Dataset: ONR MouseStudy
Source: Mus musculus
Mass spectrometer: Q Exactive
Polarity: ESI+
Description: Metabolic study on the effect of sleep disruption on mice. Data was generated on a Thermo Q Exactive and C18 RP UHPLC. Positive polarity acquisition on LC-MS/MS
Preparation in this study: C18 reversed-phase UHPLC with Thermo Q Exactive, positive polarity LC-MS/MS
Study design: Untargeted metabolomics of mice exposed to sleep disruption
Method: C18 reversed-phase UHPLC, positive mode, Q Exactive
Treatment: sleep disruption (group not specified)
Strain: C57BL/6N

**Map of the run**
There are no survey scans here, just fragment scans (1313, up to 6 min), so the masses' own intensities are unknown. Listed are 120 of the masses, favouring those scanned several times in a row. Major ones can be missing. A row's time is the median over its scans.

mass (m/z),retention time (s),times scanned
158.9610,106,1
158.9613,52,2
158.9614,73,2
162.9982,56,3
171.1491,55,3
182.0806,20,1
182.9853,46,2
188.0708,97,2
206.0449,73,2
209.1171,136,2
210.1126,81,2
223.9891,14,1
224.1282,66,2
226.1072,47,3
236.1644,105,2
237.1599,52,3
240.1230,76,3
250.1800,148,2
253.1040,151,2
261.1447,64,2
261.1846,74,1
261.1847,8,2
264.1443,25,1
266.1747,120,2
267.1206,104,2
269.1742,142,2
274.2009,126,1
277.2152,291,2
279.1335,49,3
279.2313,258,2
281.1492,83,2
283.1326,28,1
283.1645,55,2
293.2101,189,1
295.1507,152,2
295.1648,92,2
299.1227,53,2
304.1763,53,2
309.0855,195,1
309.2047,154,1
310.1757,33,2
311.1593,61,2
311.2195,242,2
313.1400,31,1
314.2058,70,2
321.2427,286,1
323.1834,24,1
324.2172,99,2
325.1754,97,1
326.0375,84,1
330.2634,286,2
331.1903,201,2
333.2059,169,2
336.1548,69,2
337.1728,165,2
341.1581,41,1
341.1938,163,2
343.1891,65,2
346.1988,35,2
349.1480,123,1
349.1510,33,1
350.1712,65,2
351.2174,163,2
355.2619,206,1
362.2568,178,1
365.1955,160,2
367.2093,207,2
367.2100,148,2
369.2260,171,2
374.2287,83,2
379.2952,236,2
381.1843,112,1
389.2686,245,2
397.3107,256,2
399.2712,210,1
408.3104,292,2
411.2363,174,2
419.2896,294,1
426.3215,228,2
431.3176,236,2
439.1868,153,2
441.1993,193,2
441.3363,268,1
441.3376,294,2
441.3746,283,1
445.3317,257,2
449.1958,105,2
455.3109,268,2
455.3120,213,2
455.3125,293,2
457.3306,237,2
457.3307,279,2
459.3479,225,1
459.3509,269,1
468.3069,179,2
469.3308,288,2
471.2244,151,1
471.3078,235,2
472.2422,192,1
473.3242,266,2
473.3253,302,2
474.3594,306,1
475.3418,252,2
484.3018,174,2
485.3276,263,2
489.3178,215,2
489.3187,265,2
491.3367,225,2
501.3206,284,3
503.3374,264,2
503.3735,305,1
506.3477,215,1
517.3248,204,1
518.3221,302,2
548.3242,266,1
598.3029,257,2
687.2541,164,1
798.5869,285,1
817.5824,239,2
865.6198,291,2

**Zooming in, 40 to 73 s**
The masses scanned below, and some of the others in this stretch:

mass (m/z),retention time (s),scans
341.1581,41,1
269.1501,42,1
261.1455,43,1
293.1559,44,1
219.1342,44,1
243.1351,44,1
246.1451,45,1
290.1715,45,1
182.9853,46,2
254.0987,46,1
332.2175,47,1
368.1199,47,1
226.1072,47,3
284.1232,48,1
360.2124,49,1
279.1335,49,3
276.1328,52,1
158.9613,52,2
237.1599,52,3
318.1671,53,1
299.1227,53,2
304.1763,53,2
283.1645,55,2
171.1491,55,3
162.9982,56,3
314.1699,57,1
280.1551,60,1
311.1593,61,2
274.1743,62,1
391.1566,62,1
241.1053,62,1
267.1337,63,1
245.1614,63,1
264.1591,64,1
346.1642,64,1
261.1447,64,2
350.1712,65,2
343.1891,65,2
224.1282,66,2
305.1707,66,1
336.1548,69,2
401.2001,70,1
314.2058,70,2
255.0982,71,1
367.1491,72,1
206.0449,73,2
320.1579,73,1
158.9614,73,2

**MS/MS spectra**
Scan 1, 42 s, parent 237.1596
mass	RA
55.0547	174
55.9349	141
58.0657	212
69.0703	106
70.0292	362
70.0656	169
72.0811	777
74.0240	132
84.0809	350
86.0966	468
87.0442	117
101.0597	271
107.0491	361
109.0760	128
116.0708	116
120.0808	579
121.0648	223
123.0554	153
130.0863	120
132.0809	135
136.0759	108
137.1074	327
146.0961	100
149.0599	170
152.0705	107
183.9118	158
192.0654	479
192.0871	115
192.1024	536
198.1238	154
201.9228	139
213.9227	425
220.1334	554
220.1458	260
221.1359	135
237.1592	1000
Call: C13H21N2O2+; most likely C13H20N2O2 as [M+H]+. No structure assigned.
Fragment ions:
  237.1592: C13H21N2O2+ precursor
  220.1334: C13H18NO2+ (loss of NH3)
  192.1024: C11H14NO2+ (loss of C2H7N)
  152.0705: C8H10NO2+ (loss of C5H11N)
  149.0599: C9H9O2+ (loss of C4H12N2)
  146.0961: C10H12N+ (loss of C3H9NO2)
  137.1074: C8H13N2+
  136.0759: C8H10NO+
  132.0809: C9H10N+
  130.0863: C6H12NO2+
  123.0554: C6H7N2O+
  121.0648: C8H9O+
  120.0808: C8H10N+
  116.0708: C5H10NO2+
  109.0760: C6H9N2+
  107.0491: C7H7O+
  101.0597: C5H9O2+
  87.0442: C4H7O2+
  86.0966: C5H12N+
  84.0809: C5H10N+
  74.0240: C2H4NO2+
  72.0811: C4H10N+
  70.0656: C4H8N+
  70.0292: C3H4NO+
  69.0703: C5H9+
  58.0657: C3H8N+
  55.0547: C4H7+
Ranked candidates for C13H20N2O2 [M+H]+:
  N-(4-aminobutyl)-3-(2-hydroxyphenyl)propanamide, NCCCCNC(=O)CCc1ccccc1O, p=0.11
  N-(4-aminobutyl)-3-(4-hydroxyphenyl)propanimidic acid, NCCCCNC(=O)CCc1ccc(O)cc1, p=0.09
  NCCCCNC(Cc1ccccc1)C(=O)O (in silico), p=0.06
  something else, p=0.74

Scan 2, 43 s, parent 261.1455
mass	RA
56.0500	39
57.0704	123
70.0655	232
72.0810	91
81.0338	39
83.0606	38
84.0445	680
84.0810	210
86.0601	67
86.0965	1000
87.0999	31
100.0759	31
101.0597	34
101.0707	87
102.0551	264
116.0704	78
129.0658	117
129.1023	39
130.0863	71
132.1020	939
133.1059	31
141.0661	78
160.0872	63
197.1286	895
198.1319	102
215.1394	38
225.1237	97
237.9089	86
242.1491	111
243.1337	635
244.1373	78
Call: [M+H]+ of C11H20N2O5; a weak lead is Glu-Leu, CC(C)CC(NC(=O)C(N)CCC(=O)O)C(=O)O or something close to it. Class: Carboxylic acids and derivatives.
Fragment ions:
  243.1337: C11H19N2O4+ (loss of H2O)
  225.1237: C11H17N2O3+ (loss of 2 H2O)
  197.1286: C10H17N2O2+ (loss of CH2O2 + H2O)
  141.0661: C6H9N2O2+
  132.1020: C6H14NO2+
  130.0863: C6H12NO2+
  129.0658: C5H9N2O2+
  116.0704: C5H10NO2+
  102.0551: C4H8NO2+
  101.0707: C4H9N2O+
  86.0965: C5H12N+
  86.0601: C4H8NO+
  84.0810: C5H10N+
  84.0445: C4H6NO+
  72.0810: C4H10N+
  70.0655: C4H8N+
  57.0704: C4H9+
Ranked candidates for C11H20N2O5 [M+H]+:
  Glu-Leu, CC(C)CC(NC(=O)C(N)CCC(=O)O)C(=O)O, p=0.23
  something else, p=0.77

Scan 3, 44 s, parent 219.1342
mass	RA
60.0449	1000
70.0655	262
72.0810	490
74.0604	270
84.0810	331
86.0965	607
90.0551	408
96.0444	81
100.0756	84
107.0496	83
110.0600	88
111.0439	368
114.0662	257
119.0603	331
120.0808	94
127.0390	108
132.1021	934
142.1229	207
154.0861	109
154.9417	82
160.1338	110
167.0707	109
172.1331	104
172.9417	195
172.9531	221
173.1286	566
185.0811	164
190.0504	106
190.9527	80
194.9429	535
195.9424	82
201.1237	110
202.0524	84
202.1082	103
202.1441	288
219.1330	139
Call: The ion is C9H19N2O4+. Class: Carboxylic acids and derivatives. May be an in-source fragment.
Fragment ions:
  219.1330: C9H19N2O4+ precursor
  202.1082: C9H16NO4+ (loss of NH3)
  201.1237: C9H17N2O3+ (loss of H2O)
  173.1286: C8H17N2O2+ (loss of CH2O2)
  160.1338: C8H18NO2+ (loss of CHNO2)
  154.0861: C8H12NO2+
  142.1229: C8H16NO+ (loss of CH3NO3)
  132.1021: C6H14NO2+ (loss of C3H5NO2)
  127.0390: C6H7O3+
  120.0808: C8H10N+
  119.0603: C7H7N2+
  111.0439: C6H7O2+
  110.0600: C6H8NO+
  107.0496: C7H7O+
  100.0756: C5H10NO+
  96.0444: C5H6NO+
  90.0551: C3H8NO2+
  86.0965: C5H12N+
  84.0810: C5H10N+
  74.0604: C3H8NO+
  72.0810: C4H10N+
  70.0655: C4H8N+
  60.0449: C2H6NO+

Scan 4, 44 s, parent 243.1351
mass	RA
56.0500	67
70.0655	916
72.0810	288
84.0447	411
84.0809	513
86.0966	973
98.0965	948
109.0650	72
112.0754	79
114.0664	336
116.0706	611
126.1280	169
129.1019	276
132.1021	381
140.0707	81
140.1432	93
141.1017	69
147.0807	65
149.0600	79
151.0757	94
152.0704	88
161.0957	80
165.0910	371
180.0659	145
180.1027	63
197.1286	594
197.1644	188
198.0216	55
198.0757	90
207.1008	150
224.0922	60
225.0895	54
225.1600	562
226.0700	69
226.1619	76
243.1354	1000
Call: Comes out with scan 2, and together they fit one molecule, C11H20N2O5, as [M+H]+ there and [M+H-H2O]+ here. That would make the ion C11H19N2O4+.
Fragment ions:
  243.1354: C11H19N2O4+ precursor
  198.0757: C9H12NO4+ (loss of C2H7N)
  197.1286: C10H17N2O2+ (loss of CH2O2)
  180.1027: C10H14NO2+ (loss of CH5NO2)
  180.0659: C9H10NO3+
  165.0910: C10H13O2+ (loss of CH6N2O2)
  152.0704: C8H10NO2+ (loss of C3H9NO2)
  151.0757: C9H11O2+ (loss of C2H8N2O2)
  149.0600: C9H9O2+
  147.0807: C10H11O+
  141.1017: C7H13N2O+
  140.1432: C9H18N+
  140.0707: C7H10NO2+
  132.1021: C6H14NO2+
  129.1019: C6H13N2O+
  126.1280: C8H16N+
  116.0706: C5H10NO2+
  112.0754: C6H10NO+
  109.0650: C7H9O+
  98.0965: C6H12N+
  86.0966: C5H12N+
  84.0809: C5H10N+
  84.0447: C4H6NO+
  72.0810: C4H10N+
  70.0655: C4H8N+
  56.0500: C3H6N+

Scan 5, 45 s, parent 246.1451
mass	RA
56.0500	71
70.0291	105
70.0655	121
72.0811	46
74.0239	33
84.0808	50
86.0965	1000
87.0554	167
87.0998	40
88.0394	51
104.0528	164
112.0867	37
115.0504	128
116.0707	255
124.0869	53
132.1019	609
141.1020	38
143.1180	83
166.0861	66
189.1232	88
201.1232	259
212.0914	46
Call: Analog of aspartylleucine (CC(C)CC(NC(=O)C(N)CC(=O)O)C(=O)O); mass difference -0.9840, +HN -O. Ion C10H20N3O4+, neutral C10H19N3O4. Most simply O replaced by NH (such as acid to amide), position undetermined. The scaffold is a hypothesis.
Fragment ions:
  201.1232: C9H17N2O3+ (loss of CH3NO)
  189.1232: C8H17N2O3+ (loss of C2H3NO)
  166.0861: C9H12NO2+
  143.1180: C7H15N2O+
  141.1020: C7H13N2O+
  132.1019: C6H14NO2+
  116.0707: C5H10NO2+
  115.0504: C4H7N2O2+
  88.0394: C3H6NO2+
  87.0554: C3H7N2O+
  86.0965: C5H12N+
  84.0808: C5H10N+
  72.0811: C4H10N+
  70.0655: C4H8N+
  70.0291: C3H4NO+
  56.0500: C3H6N+

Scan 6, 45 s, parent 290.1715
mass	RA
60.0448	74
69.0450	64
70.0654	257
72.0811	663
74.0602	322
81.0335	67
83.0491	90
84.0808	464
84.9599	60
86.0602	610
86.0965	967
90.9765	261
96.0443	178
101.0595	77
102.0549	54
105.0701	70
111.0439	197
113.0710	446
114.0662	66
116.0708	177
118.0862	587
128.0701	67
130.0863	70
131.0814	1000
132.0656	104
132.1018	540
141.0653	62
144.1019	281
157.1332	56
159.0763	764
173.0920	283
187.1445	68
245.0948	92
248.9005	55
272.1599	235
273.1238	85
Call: C12H24N3O5+; most likely C12H23N3O5 as [M+H]+. No structure assigned. Class: Carboxylic acids and derivatives.
Fragment ions:
  272.1599: C12H22N3O4+ (loss of H2O)
  187.1445: C9H19N2O2+
  173.0920: C7H13N2O3+
  159.0763: C6H11N2O3+
  157.1332: C8H17N2O+
  144.1019: C7H14NO2+
  141.0653: C6H9N2O2+
  132.1018: C6H14NO2+
  132.0656: C5H10NO3+
  131.0814: C5H11N2O2+
  130.0863: C6H12NO2+
  128.0701: C6H10NO2+
  118.0862: C5H12NO2+
  116.0708: C5H10NO2+
  114.0662: C4H8N3O+
  113.0710: C5H9N2O+
  111.0439: C6H7O2+
  105.0701: C8H9+
  102.0549: C4H8NO2+
  101.0595: C5H9O2+
  96.0443: C5H6NO+
  86.0965: C5H12N+
  86.0602: C4H8NO+
  84.0808: C5H10N+
  83.0491: C5H7O+
  81.0335: C5H5O+
  74.0602: C3H8NO+
  72.0811: C4H10N+
  70.0654: C4H8N+
  69.0450: C3H5N2+
  60.0448: C2H6NO+
Ranked candidates for C12H23N3O5 [M+H]+:
  Gly-Thr-Leu, CC(C)CC(NC(=O)C(NC(=O)CN)C(C)O)C(=O)O, p=0.14
  Gly-Thr-Ile, CCC(C)C(NC(=O)C(NC(=O)CN)C(C)O)C(=O)O, p=0.03
  something else, p=0.83

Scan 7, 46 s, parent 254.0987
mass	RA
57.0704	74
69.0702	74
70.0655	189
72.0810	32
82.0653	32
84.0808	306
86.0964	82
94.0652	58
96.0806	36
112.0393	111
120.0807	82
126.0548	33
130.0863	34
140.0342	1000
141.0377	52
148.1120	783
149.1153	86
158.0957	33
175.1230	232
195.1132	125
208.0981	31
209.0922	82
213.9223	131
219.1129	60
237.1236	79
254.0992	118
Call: Low-mass fragments fit 112.0393 C5H6NO2+, 94.0652 C6H8N+, 86.0964 C5H12N+, 84.0808 C5H10N+, 70.0655 C4H8N+, 69.0702 C5H9+, 57.0704 C4H9+. Possible markers: 84.0808 (lysine or pipecolate immonium), 70.0655 (proline immonium).

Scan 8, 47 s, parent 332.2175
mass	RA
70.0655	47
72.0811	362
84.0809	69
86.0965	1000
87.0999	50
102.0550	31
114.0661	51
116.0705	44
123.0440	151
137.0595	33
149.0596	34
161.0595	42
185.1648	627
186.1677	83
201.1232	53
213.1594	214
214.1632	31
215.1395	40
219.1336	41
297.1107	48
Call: C15H30N3O5+; most likely C15H29N3O5 as [M+H]+. No structure assigned.
Fragment ions:
  219.1336: C9H19N2O4+
  213.1594: C11H21N2O2+
  201.1232: C9H17N2O3+
  185.1648: C10H21N2O+
  161.0595: C10H9O2+
  123.0440: C7H7O2+
  116.0705: C5H10NO2+
  114.0661: C4H8N3O+
  86.0965: C5H12N+
  84.0809: C5H10N+
  72.0811: C4H10N+
  70.0655: C4H8N+
Ranked candidates for C15H29N3O5 [M+H]+:
  Leu-Val-Thr, CC(C)CC(N)C(=O)NC(C(=O)NC(C(=O)O)C(C)O)C(C)C, p=0.09
  Ile-Val-Thr, CCC(C)C(N)C(=O)NC(C(=O)NC(C(=O)O)C(C)O)C(C)C, p=0.03
  something else, p=0.88

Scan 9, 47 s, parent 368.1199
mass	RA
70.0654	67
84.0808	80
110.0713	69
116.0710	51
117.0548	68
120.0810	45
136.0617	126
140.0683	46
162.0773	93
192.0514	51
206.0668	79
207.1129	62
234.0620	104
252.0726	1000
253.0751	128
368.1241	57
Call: C14H18N5O7+; most likely C14H17N5O7 as [M+H]+. No structure assigned. Class: Purine nucleosides.
Fragment ions:
  368.1241: C14H18N5O7+ precursor
  252.0726: C9H10N5O4+
  207.1129: C11H15N2O2+
  206.0668: C8H8N5O2+
  162.0773: C7H8N5+
  136.0617: C5H6N5+
  120.0810: C8H10N+
  117.0548: C5H9O3+
  116.0710: C5H10NO2+
  110.0713: C5H8N3+
  84.0808: C5H10N+
  70.0654: C4H8N+
Ranked candidates for C14H17N5O7 [M+H]+:
  O=C(O)CC(Nc1ncnc2c1ncn2C1CC(O)C(CO)O1)C(=O)O (in silico), p=0.21
  something else, p=0.79

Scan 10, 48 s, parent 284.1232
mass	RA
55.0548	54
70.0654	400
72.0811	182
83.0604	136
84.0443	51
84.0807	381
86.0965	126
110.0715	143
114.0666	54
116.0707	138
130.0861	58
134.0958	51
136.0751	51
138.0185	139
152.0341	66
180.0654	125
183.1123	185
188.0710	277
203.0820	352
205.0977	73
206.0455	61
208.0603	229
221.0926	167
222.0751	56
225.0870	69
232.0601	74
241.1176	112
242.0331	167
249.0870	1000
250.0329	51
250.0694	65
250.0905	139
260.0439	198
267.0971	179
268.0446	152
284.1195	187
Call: The ion is C12H18N3O5+.
Fragment ions:
  267.0971: C12H15N2O5+ (loss of NH3)
  249.0870: C12H13N2O4+ (loss of H2O + NH3)
  241.1176: C11H17N2O4+ (loss of HNCO)
  225.0870: C10H13N2O4+ (loss of C2H5NO)
  222.0751: C11H12NO4+ (loss of CH6N2O)
  221.0926: C11H13N2O3+ (loss of CH5NO2)
  208.0603: C10H10NO4+ (loss of C2H8N2O)
  206.0455: C10H8NO4+
  205.0977: C11H13N2O2+ (loss of CH5NO3)
  203.0820: C11H11N2O2+
  188.0710: C11H10NO2+
  183.1123: C9H15N2O2+
  180.0654: C9H10NO3+
  152.0341: C7H6NO3+
  138.0185: C6H4NO3+
  136.0751: C8H10NO+
  134.0958: C9H12N+
  130.0861: C6H12NO2+
  116.0707: C5H10NO2+
  114.0666: C4H8N3O+
  110.0715: C5H8N3+
  86.0965: C5H12N+
  84.0807: C5H10N+
  84.0443: C4H6NO+
  83.0604: C4H7N2+
  72.0811: C4H10N+
  70.0654: C4H8N+
  55.0548: C4H7+

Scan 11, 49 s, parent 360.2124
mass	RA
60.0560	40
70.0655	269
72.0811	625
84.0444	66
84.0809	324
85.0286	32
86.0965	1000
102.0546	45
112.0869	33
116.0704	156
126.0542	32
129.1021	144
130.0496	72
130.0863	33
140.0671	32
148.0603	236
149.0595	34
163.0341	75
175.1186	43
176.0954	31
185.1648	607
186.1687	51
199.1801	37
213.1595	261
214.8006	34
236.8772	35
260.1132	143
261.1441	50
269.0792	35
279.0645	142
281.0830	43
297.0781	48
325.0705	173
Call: C16H30N3O6+; most likely C16H29N3O6 as [M+H]+. No structure assigned.
Fragment ions:
  261.1441: C11H21N2O5+ (loss of C5H9NO)
  260.1132: C11H18NO6+
  213.1595: C11H21N2O2+
  185.1648: C10H21N2O+
  163.0341: C4H7N2O5+
  148.0603: C5H10NO4+
  130.0496: C5H8NO3+
  129.1021: C6H13N2O+
  116.0704: C5H10NO2+
  102.0546: C4H8NO2+
  86.0965: C5H12N+
  84.0809: C5H10N+
  84.0444: C4H6NO+
  72.0811: C4H10N+
  70.0655: C4H8N+
Ranked candidates for C16H29N3O6 [M+H]+:
  Leu-Val-Glu, CC(C)CC(N)C(=O)NC(C(=O)NC(CCC(=O)O)C(=O)O)C(C)C, p=0.07
  Val-Leu-Glu, CC(C)CC(NC(=O)C(N)C(C)C)C(=O)NC(CCC(=O)O)C(=O)O, p=0.06
  something else, p=0.87

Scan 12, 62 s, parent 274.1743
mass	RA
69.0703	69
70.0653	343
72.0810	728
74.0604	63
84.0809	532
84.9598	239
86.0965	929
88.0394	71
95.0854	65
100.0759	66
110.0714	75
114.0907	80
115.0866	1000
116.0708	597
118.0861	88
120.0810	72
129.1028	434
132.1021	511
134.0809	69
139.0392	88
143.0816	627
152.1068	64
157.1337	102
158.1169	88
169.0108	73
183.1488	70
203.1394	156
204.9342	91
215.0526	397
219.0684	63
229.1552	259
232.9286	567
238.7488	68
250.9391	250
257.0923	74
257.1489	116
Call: C12H24N3O4+; most likely C12H23N3O4 as [M+H]+. No structure assigned.
Fragment ions:
  257.1489: C12H21N2O4+ (loss of NH3)
  229.1552: C11H21N2O3+ (loss of CH3NO)
  203.1394: C9H19N2O3+ (loss of C3H5NO)
  183.1488: C10H19N2O+ (loss of C2H5NO3)
  158.1169: C8H16NO2+
  157.1337: C8H17N2O+
  152.1068: C9H14NO+
  143.0816: C6H11N2O2+
  139.0392: C7H7O3+
  134.0809: C5H12NO3+
  132.1021: C6H14NO2+
  129.1028: C6H13N2O+
  120.0810: C8H10N+
  118.0861: C5H12NO2+
  116.0708: C5H10NO2+
  115.0866: C5H11N2O+
  114.0907: C6H12NO+
  110.0714: C5H8N3+
  100.0759: C5H10NO+
  95.0854: C7H11+
  88.0394: C3H6NO2+
  86.0965: C5H12N+
  84.0809: C5H10N+
  74.0604: C3H8NO+
  72.0810: C4H10N+
  70.0653: C4H8N+
  69.0703: C5H9+

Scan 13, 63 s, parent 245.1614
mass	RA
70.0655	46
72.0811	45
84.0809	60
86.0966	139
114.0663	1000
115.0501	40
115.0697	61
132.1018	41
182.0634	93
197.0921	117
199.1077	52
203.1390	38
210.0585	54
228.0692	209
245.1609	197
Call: C10H21N4O3+; most likely C10H20N4O3 as [M+H]+. No structure assigned. Class: Carboxylic acids and derivatives.
Fragment ions:
  245.1609: C10H21N4O3+ precursor
  199.1077: C9H15N2O3+ (loss of CH6N2)
  132.1018: C6H14NO2+
  115.0501: C4H7N2O2+
  114.0663: C4H8N3O+
  86.0966: C5H12N+
  84.0809: C5H10N+
  72.0811: C4H10N+
  70.0655: C4H8N+
Ranked candidates for C10H20N4O3 [M+H]+:
  CCC(C)C(NC(=O)CN(C)C(=N)N)C(=O)O, p=0.16
  CC(C)CC(NC(=O)CN(C)C(=N)N)C(=O)O, p=0.11
  something else, p=0.73

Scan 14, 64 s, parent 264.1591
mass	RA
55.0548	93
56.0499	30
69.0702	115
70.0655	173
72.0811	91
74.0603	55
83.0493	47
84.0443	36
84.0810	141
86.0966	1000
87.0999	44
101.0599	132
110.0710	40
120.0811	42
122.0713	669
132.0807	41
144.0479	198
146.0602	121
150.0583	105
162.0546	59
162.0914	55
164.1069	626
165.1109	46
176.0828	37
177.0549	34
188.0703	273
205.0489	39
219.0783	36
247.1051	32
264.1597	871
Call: The ion is C15H22NO3+.
Fragment ions:
  264.1597: C15H22NO3+ precursor
  164.1069: C10H14NO+
  162.0914: C10H12NO+
  162.0546: C9H8NO2+
  146.0602: C9H8NO+
  132.0807: C9H10N+
  120.0811: C8H10N+
  101.0599: C5H9O2+
  86.0966: C5H12N+
  84.0810: C5H10N+
  83.0493: C5H7O+
  74.0603: C3H8NO+
  72.0811: C4H10N+
  70.0655: C4H8N+
  69.0702: C5H9+
  55.0548: C4H7+

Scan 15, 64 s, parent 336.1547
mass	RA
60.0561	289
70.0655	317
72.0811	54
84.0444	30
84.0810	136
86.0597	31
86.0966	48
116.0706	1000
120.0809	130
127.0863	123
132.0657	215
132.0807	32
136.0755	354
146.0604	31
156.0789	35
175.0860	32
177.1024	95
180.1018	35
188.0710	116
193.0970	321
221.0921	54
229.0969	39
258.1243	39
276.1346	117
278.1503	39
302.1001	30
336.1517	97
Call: C16H22N3O5+; most likely C16H21N3O5 as [M+H]+. No structure assigned. Class: Carboxylic acids and derivatives.
Fragment ions:
  336.1517: C16H22N3O5+ precursor
  276.1346: C14H18N3O3+ (loss of C2H4O2)
  221.0921: C11H13N2O3+
  193.0970: C10H13N2O2+
  188.0710: C11H10NO2+
  177.1024: C10H13N2O+
  136.0755: C8H10NO+
  132.0657: C5H10NO3+
  127.0863: C6H11N2O+
  120.0809: C8H10N+
  116.0706: C5H10NO2+
  86.0966: C5H12N+
  84.0810: C5H10N+
  72.0811: C4H10N+
  70.0655: C4H8N+
Ranked candidates for C16H21N3O5 [M+H]+:
  Gly-Tyr-Pro, NCC(=O)NC(Cc1ccc(O)cc1)C(=O)N1CCCC1C(=O)O, p=0.48
  something else, p=0.52

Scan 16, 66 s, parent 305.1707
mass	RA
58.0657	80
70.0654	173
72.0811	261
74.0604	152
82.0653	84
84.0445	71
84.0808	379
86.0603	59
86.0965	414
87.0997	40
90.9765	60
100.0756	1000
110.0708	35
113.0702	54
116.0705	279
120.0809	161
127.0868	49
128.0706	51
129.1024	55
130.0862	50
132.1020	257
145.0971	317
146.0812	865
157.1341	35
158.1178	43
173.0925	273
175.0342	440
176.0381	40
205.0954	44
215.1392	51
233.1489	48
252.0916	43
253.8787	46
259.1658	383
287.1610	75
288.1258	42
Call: C13H25N2O6+; most likely C13H24N2O6 as [M+H]+. No structure assigned. Class: Carboxylic acids and derivatives.
Fragment ions:
  287.1610: C13H23N2O5+ (loss of H2O)
  259.1658: C12H23N2O4+ (loss of CH2O2)
  233.1489: C10H21N2O4+ (loss of C3H4O2)
  215.1392: C10H19N2O3+ (loss of C3H6O3)
  175.0342: C5H7N2O5+
  173.0925: C7H13N2O3+
  158.1178: C8H16NO2+
  146.0812: C6H12NO3+
  145.0971: C6H13N2O2+
  132.1020: C6H14NO2+
  130.0862: C6H12NO2+
  129.1024: C6H13N2O+
  128.0706: C6H10NO2+
  127.0868: C6H11N2O+
  120.0809: C8H10N+
  116.0705: C5H10NO2+
  113.0702: C5H9N2O+
  100.0756: C5H10NO+
  86.0965: C5H12N+
  86.0603: C4H8NO+
  84.0808: C5H10N+
  84.0445: C4H6NO+
  82.0653: C5H8N+
  74.0604: C3H8NO+
  72.0811: C4H10N+
  70.0654: C4H8N+
  58.0657: C3H8N+
Ranked candidates for C13H24N2O6 [M+H]+:
  CCC(C)C(NC(=O)C(NC(C)C(=O)O)C(C)O)C(=O)O (in silico), p=0.05
  CCC(C)C(NC(=O)C(C)NC(C(=O)O)C(C)O)C(=O)O (in silico), p=0.05
  something else, p=0.90

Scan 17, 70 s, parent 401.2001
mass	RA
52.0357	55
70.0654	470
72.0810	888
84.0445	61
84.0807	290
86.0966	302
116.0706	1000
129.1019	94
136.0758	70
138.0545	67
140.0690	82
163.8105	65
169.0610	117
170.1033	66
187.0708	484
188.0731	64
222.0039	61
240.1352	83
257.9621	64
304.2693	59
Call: C17H29N4O7+; most likely C17H28N4O7 as [M+H]+. No structure assigned.
Fragment ions:
  240.1352: C11H18N3O3+
  187.0708: C7H11N2O4+
  169.0610: C7H9N2O3+
  138.0545: C7H8NO2+
  136.0758: C8H10NO+
  129.1019: C6H13N2O+
  116.0706: C5H10NO2+
  86.0966: C5H12N+
  84.0807: C5H10N+
  84.0445: C4H6NO+
  72.0810: C4H10N+
  70.0654: C4H8N+
Ranked candidates for C17H28N4O7 [M+H]+:
  CC(C)C(NC(=O)CNC(=O)C(N)CCC(=O)O)C(=O)N1CCCC1C(=O)O (in silico), p=0.16
  something else, p=0.84

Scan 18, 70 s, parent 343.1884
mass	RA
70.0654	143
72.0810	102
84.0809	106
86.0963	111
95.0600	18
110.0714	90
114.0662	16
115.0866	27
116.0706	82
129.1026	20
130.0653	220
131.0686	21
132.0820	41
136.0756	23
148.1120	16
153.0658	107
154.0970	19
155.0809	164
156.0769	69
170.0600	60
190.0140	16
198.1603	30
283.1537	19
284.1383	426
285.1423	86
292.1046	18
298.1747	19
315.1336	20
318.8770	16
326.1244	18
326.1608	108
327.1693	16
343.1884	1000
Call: C17H23N6O2+; most likely C17H22N6O2 as [M+H]+. No structure assigned.
Fragment ions:
  343.1884: C17H23N6O2+ precursor
  326.1608: C17H20N5O2+ (loss of NH3)
  170.0600: C11H8NO+
  156.0769: C6H10N3O2+
  155.0809: C7H11N2O2+
  154.0970: C7H12N3O+
  153.0658: C7H9N2O2+
  136.0756: C8H10NO+
  130.0653: C9H8N+
  129.1026: C6H13N2O+
  116.0706: C5H10NO2+
  115.0866: C5H11N2O+
  110.0714: C5H8N3+
  95.0600: C5H7N2+
  86.0963: C5H12N+
  84.0809: C5H10N+
  72.0810: C4H10N+
  70.0654: C4H8N+
Ranked candidates for C17H22N6O2 [M+H]+:
  NC(N)=NCCCC1NC(=O)C(Cc2c[nH]c3ccccc23)NC1=O, p=0.50
  something else, p=0.50

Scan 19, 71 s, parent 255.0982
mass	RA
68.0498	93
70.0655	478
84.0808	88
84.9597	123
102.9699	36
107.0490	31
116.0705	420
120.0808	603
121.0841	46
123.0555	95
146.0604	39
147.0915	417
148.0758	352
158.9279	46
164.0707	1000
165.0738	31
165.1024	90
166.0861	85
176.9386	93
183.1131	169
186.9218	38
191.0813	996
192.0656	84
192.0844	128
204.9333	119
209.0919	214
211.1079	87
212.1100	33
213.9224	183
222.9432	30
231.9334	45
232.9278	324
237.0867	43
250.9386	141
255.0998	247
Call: The ion is C11H15N2O5+. Class: Carboxylic acids and derivatives.
Fragment ions:
  255.0998: C11H15N2O5+ precursor
  237.0867: C11H13N2O4+ (loss of H2O)
  211.1079: C10H15N2O3+ (loss of CO2)
  209.0919: C10H13N2O3+ (loss of CH2O2)
  192.0656: C10H10NO3+ (loss of CH5NO2)
  191.0813: C10H11N2O2+ (loss of CH2O2 + H2O)
  183.1131: C9H15N2O2+ (loss of C2O3)
  166.0861: C9H12NO2+ (loss of C2H3NO3)
  165.1024: C9H13N2O+ (loss of C2H2O4)
  164.0707: C9H10NO2+ (loss of C2H5NO3)
  148.0758: C9H10NO+
  147.0915: C9H11N2+
  123.0555: C6H7N2O+
  120.0808: C8H10N+
  116.0705: C5H10NO2+
  84.0808: C5H10N+
  70.0655: C4H8N+
  68.0498: C4H6N+

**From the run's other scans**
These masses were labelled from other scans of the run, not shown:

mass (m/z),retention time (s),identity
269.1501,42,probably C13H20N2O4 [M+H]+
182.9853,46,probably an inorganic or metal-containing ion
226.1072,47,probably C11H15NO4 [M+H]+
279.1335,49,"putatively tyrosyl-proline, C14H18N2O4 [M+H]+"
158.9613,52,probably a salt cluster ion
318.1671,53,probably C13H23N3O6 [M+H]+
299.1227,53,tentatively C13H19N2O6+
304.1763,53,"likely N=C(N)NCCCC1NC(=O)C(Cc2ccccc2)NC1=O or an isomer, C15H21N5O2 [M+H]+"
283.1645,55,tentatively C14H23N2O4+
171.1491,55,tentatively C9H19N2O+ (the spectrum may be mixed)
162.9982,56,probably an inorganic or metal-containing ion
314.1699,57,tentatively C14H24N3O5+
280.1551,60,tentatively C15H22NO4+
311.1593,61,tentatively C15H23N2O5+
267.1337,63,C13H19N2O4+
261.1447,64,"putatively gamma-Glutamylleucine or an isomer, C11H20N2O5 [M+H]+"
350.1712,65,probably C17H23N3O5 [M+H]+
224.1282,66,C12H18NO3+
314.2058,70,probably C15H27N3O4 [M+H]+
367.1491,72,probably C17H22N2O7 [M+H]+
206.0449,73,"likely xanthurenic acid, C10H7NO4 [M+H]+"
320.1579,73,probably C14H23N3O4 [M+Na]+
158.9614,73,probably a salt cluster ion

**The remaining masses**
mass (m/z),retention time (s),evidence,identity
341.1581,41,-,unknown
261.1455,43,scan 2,"tentatively Glu-Leu or an isomer, C11H20N2O5 [M+H]+"
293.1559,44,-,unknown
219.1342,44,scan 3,C9H19N2O4+
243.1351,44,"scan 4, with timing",probably [M+H-H2O]+ of the molecule that gives 261.1455 (tentatively Glu-Leu or an isomer)
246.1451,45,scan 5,C10H20N3O4+
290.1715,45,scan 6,probably C12H23N3O5 [M+H]+
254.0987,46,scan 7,unknown
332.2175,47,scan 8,probably C15H29N3O5 [M+H]+
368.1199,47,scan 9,probably C14H17N5O7 [M+H]+
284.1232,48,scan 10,C12H18N3O5+
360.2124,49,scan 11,probably C16H29N3O6 [M+H]+
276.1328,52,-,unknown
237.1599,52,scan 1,probably C13H20N2O2 [M+H]+
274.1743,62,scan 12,probably C12H23N3O4 [M+H]+
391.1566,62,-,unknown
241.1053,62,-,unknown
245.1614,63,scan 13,probably C10H20N4O3 [M+H]+
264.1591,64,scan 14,C15H22NO3+
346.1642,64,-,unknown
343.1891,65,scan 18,probably C17H22N6O2 [M+H]+
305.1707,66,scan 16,probably C13H24N2O6 [M+H]+
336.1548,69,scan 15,probably C16H21N3O5 [M+H]+
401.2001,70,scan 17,probably C17H28N4O7 [M+H]+
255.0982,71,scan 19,C11H15N2O5+

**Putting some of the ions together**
- At 43 s, 2 masses probably come from one molecule, tentatively Glu-Leu or an isomer (C11H20N2O5): 261.1455 [M+H]+ and 243.1351 [M+H-H2O]+.